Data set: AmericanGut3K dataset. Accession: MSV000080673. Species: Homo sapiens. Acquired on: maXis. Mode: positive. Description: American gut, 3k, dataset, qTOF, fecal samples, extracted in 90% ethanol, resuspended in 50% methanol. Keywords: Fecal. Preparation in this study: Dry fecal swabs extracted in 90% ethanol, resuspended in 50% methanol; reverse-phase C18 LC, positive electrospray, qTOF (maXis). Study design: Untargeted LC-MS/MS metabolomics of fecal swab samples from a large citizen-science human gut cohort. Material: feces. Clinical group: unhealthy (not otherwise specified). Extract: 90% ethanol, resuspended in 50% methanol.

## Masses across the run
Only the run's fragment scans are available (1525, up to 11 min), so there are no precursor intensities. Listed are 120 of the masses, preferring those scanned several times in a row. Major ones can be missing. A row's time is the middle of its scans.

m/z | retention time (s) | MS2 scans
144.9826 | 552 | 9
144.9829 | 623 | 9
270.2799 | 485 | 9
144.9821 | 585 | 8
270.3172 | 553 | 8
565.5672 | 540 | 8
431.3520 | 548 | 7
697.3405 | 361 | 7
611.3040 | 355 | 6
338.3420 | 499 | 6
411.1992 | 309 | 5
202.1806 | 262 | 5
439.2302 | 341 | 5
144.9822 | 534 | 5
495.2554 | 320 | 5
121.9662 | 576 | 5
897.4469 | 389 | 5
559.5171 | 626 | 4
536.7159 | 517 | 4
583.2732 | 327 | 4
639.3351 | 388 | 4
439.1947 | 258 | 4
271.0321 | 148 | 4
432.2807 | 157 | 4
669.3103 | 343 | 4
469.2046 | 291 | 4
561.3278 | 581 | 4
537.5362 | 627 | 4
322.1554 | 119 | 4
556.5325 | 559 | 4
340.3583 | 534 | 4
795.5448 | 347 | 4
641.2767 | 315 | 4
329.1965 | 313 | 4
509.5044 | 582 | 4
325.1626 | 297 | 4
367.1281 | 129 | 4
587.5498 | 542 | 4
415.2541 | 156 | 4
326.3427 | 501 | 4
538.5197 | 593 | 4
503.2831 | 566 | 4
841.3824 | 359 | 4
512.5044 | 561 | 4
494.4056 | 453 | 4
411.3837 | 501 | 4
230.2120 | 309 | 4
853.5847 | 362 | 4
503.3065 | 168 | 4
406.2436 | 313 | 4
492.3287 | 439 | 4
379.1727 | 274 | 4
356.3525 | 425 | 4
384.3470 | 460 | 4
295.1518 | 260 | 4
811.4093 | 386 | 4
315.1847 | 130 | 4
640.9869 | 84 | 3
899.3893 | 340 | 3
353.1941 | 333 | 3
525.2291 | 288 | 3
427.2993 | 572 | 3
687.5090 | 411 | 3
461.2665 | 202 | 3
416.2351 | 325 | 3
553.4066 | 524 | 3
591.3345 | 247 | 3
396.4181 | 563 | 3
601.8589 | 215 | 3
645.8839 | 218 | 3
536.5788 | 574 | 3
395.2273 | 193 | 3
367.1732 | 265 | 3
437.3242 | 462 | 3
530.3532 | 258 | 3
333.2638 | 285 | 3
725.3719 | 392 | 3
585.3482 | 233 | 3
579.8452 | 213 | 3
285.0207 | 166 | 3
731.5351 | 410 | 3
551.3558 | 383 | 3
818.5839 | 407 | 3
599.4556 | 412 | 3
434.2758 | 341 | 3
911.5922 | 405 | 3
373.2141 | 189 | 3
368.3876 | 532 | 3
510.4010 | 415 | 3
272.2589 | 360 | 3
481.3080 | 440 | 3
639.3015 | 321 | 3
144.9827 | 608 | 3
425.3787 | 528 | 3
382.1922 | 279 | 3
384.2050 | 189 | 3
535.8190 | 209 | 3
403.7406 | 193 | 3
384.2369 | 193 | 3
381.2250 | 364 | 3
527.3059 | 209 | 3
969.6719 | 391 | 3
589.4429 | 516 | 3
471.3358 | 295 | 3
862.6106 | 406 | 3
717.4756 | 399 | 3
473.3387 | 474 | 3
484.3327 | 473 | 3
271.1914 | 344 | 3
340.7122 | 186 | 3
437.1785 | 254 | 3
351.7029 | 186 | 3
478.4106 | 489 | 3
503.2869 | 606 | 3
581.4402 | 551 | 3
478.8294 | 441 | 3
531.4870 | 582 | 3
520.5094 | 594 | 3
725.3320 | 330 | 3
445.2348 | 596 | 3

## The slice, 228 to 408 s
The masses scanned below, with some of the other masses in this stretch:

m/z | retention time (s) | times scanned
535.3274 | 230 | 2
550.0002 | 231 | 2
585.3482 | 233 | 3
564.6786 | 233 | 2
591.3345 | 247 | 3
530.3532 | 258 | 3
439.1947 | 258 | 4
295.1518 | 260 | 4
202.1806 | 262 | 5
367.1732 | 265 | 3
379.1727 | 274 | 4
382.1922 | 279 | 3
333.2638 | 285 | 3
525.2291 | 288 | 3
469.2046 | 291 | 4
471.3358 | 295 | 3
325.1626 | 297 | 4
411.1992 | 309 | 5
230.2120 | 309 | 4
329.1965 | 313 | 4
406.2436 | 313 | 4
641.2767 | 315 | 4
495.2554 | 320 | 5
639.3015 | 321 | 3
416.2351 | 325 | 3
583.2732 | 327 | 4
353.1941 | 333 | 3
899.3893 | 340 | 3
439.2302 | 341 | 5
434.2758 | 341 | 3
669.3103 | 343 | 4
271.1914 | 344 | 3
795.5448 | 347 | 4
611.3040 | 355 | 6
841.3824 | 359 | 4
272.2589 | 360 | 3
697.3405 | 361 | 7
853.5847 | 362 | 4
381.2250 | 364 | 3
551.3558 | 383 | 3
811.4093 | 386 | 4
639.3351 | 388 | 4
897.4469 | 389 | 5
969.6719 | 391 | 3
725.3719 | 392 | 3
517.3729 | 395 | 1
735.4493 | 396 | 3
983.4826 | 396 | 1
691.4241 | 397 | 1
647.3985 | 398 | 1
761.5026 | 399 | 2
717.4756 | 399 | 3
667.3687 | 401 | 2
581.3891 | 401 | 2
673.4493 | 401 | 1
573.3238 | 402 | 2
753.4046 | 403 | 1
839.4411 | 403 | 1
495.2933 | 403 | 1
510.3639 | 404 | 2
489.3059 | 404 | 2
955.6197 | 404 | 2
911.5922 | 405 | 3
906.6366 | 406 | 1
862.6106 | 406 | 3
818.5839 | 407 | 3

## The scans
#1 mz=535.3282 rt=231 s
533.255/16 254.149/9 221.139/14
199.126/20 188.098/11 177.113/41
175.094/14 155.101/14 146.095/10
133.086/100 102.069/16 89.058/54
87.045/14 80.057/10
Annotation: By mass alone: 89.058 C4H9O2+, 87.045 C4H7O2+. Possible markers: 89.058 (polyethylene glycol unit).

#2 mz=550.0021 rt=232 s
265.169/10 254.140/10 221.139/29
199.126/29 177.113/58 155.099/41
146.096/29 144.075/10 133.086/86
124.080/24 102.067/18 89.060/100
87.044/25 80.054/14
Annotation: By mass alone: 146.096 C10H12N+, 133.086 C6H13O3+, 89.060 C4H9O2+, 87.044 C4H7O2+. Possible markers: 133.086 (polyethylene glycol unit), 89.060 (polyethylene glycol unit).

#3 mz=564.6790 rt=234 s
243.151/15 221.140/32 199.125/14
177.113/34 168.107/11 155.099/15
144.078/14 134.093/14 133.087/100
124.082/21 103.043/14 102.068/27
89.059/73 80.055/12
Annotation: By mass alone: 89.059 C4H9O2+. Possible markers: 89.059 (polyethylene glycol unit).

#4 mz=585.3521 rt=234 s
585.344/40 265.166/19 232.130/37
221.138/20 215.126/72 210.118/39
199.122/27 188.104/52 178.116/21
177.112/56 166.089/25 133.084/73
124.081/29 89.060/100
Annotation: Tentative composition C27H53O13+. This scan alone may not settle the call.

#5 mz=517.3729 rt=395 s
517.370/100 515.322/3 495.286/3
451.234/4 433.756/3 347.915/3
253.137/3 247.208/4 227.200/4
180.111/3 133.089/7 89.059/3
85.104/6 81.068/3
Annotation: Tentative composition C28H53O8+. This scan alone may not settle the call.

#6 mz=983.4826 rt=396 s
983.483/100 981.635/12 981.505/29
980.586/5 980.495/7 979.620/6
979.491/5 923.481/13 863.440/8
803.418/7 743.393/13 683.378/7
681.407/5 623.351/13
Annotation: Tentative composition C47H76NaO20+.

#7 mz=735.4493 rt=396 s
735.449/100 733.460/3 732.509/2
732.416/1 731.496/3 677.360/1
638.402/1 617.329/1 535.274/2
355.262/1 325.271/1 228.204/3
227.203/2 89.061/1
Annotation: Tentative composition C35H68NaO14+. Another ion of the same compound would help confirm this.

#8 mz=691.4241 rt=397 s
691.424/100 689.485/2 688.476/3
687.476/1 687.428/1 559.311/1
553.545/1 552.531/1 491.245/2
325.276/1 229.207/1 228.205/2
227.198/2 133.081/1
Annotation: Tentative composition C33H64NaO13+. Another ion of the same compound would help confirm this.

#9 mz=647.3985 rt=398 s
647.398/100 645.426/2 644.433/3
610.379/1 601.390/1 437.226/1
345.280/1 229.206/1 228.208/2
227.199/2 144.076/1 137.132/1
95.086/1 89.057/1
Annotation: Losses from the precursor: CH2O2 to 601.390. By mass alone: 144.076 C5H10N3O2+, 137.132 C10H17+, 95.086 C7H11+.

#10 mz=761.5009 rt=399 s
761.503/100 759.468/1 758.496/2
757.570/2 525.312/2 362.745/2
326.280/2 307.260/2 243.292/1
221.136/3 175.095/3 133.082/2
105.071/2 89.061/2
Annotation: Tentative composition C40H73O13+. This scan alone may not settle the call.

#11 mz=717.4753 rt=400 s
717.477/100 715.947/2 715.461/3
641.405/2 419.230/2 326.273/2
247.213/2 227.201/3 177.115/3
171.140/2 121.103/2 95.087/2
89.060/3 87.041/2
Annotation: Tentative composition C38H69O12+. This scan alone may not settle the call.

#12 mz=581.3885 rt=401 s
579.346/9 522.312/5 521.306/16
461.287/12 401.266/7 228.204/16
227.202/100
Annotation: Tentative composition C29H57O11+. This scan alone may not settle the call.

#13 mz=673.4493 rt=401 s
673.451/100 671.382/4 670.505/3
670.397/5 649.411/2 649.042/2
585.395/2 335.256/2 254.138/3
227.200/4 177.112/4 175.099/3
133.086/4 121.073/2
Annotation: Tentative composition C36H65O11+. This scan alone may not settle the call.

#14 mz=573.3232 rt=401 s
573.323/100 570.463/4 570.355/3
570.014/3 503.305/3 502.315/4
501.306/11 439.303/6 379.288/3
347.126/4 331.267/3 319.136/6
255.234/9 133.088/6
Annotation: Not annotated.

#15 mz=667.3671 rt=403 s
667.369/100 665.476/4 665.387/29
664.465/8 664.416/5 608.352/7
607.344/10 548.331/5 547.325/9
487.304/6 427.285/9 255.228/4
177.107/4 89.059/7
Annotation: Losses from the precursor: C2H4O2 to 607.344, C6H12O6 to 487.304. By mass alone: 89.059 C4H9O2+. Possible markers: 89.059 (polyethylene glycol unit).

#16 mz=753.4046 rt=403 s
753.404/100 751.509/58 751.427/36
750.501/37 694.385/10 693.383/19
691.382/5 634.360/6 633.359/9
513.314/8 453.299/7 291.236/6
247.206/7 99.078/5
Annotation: Losses from the precursor: C2H4O2 to 693.383.

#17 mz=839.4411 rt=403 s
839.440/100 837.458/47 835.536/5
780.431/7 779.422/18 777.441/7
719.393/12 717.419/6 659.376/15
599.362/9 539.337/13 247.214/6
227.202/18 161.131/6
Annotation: Tentative composition C41H68NaO16+. This scan alone may not settle the call.

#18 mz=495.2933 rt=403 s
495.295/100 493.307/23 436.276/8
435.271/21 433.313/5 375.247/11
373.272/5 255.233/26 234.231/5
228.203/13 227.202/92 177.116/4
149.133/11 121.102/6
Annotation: Tentative composition C25H44NaO8+. This scan alone may not settle the call.

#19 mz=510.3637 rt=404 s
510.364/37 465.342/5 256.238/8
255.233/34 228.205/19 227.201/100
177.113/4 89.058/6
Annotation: C25H52NO9+; most likely C25H48O9 as [M+NH4]+. No structure assigned. This scan alone may not settle the call.
Chance of each structure for C25H48O9 [M+NH4]+:
- CCCCCCCCCCCC(=O)OCCOCCOCCOCCOCCOCCC(=O)O (0.34)
- CCCCCCCCCCCC(=O)OCCOCCOCCOCCOCCOCC(=O)OC (0.12)
- something else (0.54)
Peak assignments:
- 227.201 C14H27O2+
- 465.342 C24H49O8+ (CH3NO lost)
- 510.364 C25H52NO9+ precursor

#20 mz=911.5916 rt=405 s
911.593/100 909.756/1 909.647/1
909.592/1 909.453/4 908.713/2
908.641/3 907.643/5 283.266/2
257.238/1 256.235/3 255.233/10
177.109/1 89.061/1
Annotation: [M+Na]+ of C44H88O17; probably CCCCCCCCCCCCCC(=O)OCCOCCOCCOCCOCCOCCOCCOCCOCCOCCOCCOCCOCCOCCOCCO or a near isomer.

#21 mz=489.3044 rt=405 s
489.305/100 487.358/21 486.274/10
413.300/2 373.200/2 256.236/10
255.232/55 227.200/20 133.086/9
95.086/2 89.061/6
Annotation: Tentative composition C25H45O9+. This spectrum alone may not be enough to confirm it.
Peak assignments:
- 95.086 C7H11+
- 133.086 C6H13O3+
- 227.200 C14H27O2+
- 255.232 C16H31O2+
- 373.200 C22H29O5+
- 489.305 C25H45O9+ precursor

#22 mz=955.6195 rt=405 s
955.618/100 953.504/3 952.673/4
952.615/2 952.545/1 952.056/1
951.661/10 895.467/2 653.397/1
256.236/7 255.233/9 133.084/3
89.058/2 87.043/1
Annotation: The ion is C46H92NaO18+. Another ion of the same compound would help confirm this.

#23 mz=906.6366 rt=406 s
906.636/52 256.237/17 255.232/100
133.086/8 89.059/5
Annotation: Elutes with scan 20, and together they fit one molecule, C44H88O17, as [M+Na]+ there and [M+NH4]+ here. [M+NH4]+ of C44H88O17; probably CCCCCCCCCCCCCC(=O)OCCOCCOCCOCCOCCOCCOCCOCCOCCOCCOCCOCCOCCOCCOCCO or a near isomer. Likely class: Fatty Acyls.
Peak assignments:
- 89.059 C4H9O2+
- 133.086 C6H13O3+
- 255.232 C16H31O2+
- 906.636 C44H92NO17+ precursor

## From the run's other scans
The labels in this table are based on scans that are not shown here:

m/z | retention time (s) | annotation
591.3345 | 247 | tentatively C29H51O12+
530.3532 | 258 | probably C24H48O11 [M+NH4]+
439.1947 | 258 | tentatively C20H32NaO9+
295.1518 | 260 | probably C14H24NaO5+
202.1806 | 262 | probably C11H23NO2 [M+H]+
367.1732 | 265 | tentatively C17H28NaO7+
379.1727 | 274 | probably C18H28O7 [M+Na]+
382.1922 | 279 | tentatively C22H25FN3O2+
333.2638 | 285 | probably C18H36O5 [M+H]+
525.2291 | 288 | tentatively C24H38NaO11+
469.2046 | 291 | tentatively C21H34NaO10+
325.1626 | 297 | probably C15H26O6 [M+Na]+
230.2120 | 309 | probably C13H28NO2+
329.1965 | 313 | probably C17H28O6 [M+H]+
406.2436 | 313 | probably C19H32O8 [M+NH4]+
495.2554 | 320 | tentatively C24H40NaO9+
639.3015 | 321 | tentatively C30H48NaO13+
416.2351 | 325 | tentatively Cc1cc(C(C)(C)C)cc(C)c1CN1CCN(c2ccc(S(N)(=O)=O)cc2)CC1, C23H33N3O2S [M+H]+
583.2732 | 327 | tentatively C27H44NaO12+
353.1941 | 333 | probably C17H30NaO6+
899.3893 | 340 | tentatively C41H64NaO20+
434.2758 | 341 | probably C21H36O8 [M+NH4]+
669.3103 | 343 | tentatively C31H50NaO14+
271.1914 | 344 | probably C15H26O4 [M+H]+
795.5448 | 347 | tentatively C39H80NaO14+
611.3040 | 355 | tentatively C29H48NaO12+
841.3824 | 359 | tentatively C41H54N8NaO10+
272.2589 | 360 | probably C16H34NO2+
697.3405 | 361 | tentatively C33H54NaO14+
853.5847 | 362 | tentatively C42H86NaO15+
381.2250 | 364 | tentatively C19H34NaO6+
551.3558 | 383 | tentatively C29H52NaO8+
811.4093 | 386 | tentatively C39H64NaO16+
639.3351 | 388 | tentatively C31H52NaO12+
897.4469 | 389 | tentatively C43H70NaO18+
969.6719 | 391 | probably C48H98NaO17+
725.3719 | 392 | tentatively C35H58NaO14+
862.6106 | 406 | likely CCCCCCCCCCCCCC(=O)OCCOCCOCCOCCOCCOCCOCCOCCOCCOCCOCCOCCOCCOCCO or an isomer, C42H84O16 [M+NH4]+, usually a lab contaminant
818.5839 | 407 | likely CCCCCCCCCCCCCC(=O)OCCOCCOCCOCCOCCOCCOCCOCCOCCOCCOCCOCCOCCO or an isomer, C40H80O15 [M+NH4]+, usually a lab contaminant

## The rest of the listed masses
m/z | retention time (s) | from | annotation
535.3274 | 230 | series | likely an ethoxylated polymer, in a series with steps of C2H4O
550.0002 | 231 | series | likely an ethoxylated polymer, in a series with steps of C2H4O
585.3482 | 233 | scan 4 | tentatively C27H53O13+, in a PEG-type series, so probably a contaminant
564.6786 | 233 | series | likely an ethoxylated polymer, in a series with steps of C2H4O
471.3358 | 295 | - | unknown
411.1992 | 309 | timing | probably [M+Na]+ of the molecule that gives 406.2436 (C19H32O8)
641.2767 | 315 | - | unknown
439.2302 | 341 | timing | probably [M+Na]+ of the molecule that gives 434.2758 (C21H36O8)
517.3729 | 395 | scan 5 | tentatively C28H53O8+, in a PEG-type series, so probably a contaminant
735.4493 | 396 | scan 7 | tentatively C35H68NaO14+, in a PEG-type series, so probably a contaminant
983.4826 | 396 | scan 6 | tentatively C47H76NaO20+
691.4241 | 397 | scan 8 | tentatively C33H64NaO13+, in a PEG-type series, so probably a contaminant
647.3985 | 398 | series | likely an ethoxylated polymer, in a series with steps of C2H4O
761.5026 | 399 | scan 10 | tentatively C40H73O13+
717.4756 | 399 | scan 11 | tentatively C38H69O12+
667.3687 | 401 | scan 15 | unknown
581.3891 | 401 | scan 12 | tentatively C29H57O11+
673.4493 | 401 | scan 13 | tentatively C36H65O11+
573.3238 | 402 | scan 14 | unknown
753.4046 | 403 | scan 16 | unknown
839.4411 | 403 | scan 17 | tentatively C41H68NaO16+
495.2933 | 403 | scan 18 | tentatively C25H44NaO8+
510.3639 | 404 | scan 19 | probably C25H48O9 [M+NH4]+
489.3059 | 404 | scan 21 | tentatively C25H45O9+
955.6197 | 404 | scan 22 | probably C46H92NaO18+
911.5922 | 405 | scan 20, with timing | probably [M+Na]+ of the molecule that gives 906.6366 (C44H88O17), usually a lab contaminant
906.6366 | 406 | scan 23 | likely CCCCCCCCCCCCCC(=O)OCCOCCOCCOCCOCCOCCOCCOCCOCCOCCOCCOCCOCCOCCOCCO or an isomer, C44H88O17 [M+NH4]+, usually a lab contaminant

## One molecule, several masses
- At 313 s, 2 masses probably come from one molecule, C19H32O8: 406.2436 [M+NH4]+ and 411.1992 [M+Na]+.
- At 341 s, 2 masses probably come from one molecule, C21H36O8: 434.2758 [M+NH4]+ and 439.2302 [M+Na]+.
- At 406 s, 2 masses probably come from one molecule, likely CCCCCCCCCCCCCC(=O)OCCOCCOCCOCCOCCOCCOCCOCCOCCOCCOCCOCCOCCOCCOCCO or an isomer (C44H88O17), usually a lab contaminant: 906.6366 [M+NH4]+ and 911.5922 [M+Na]+.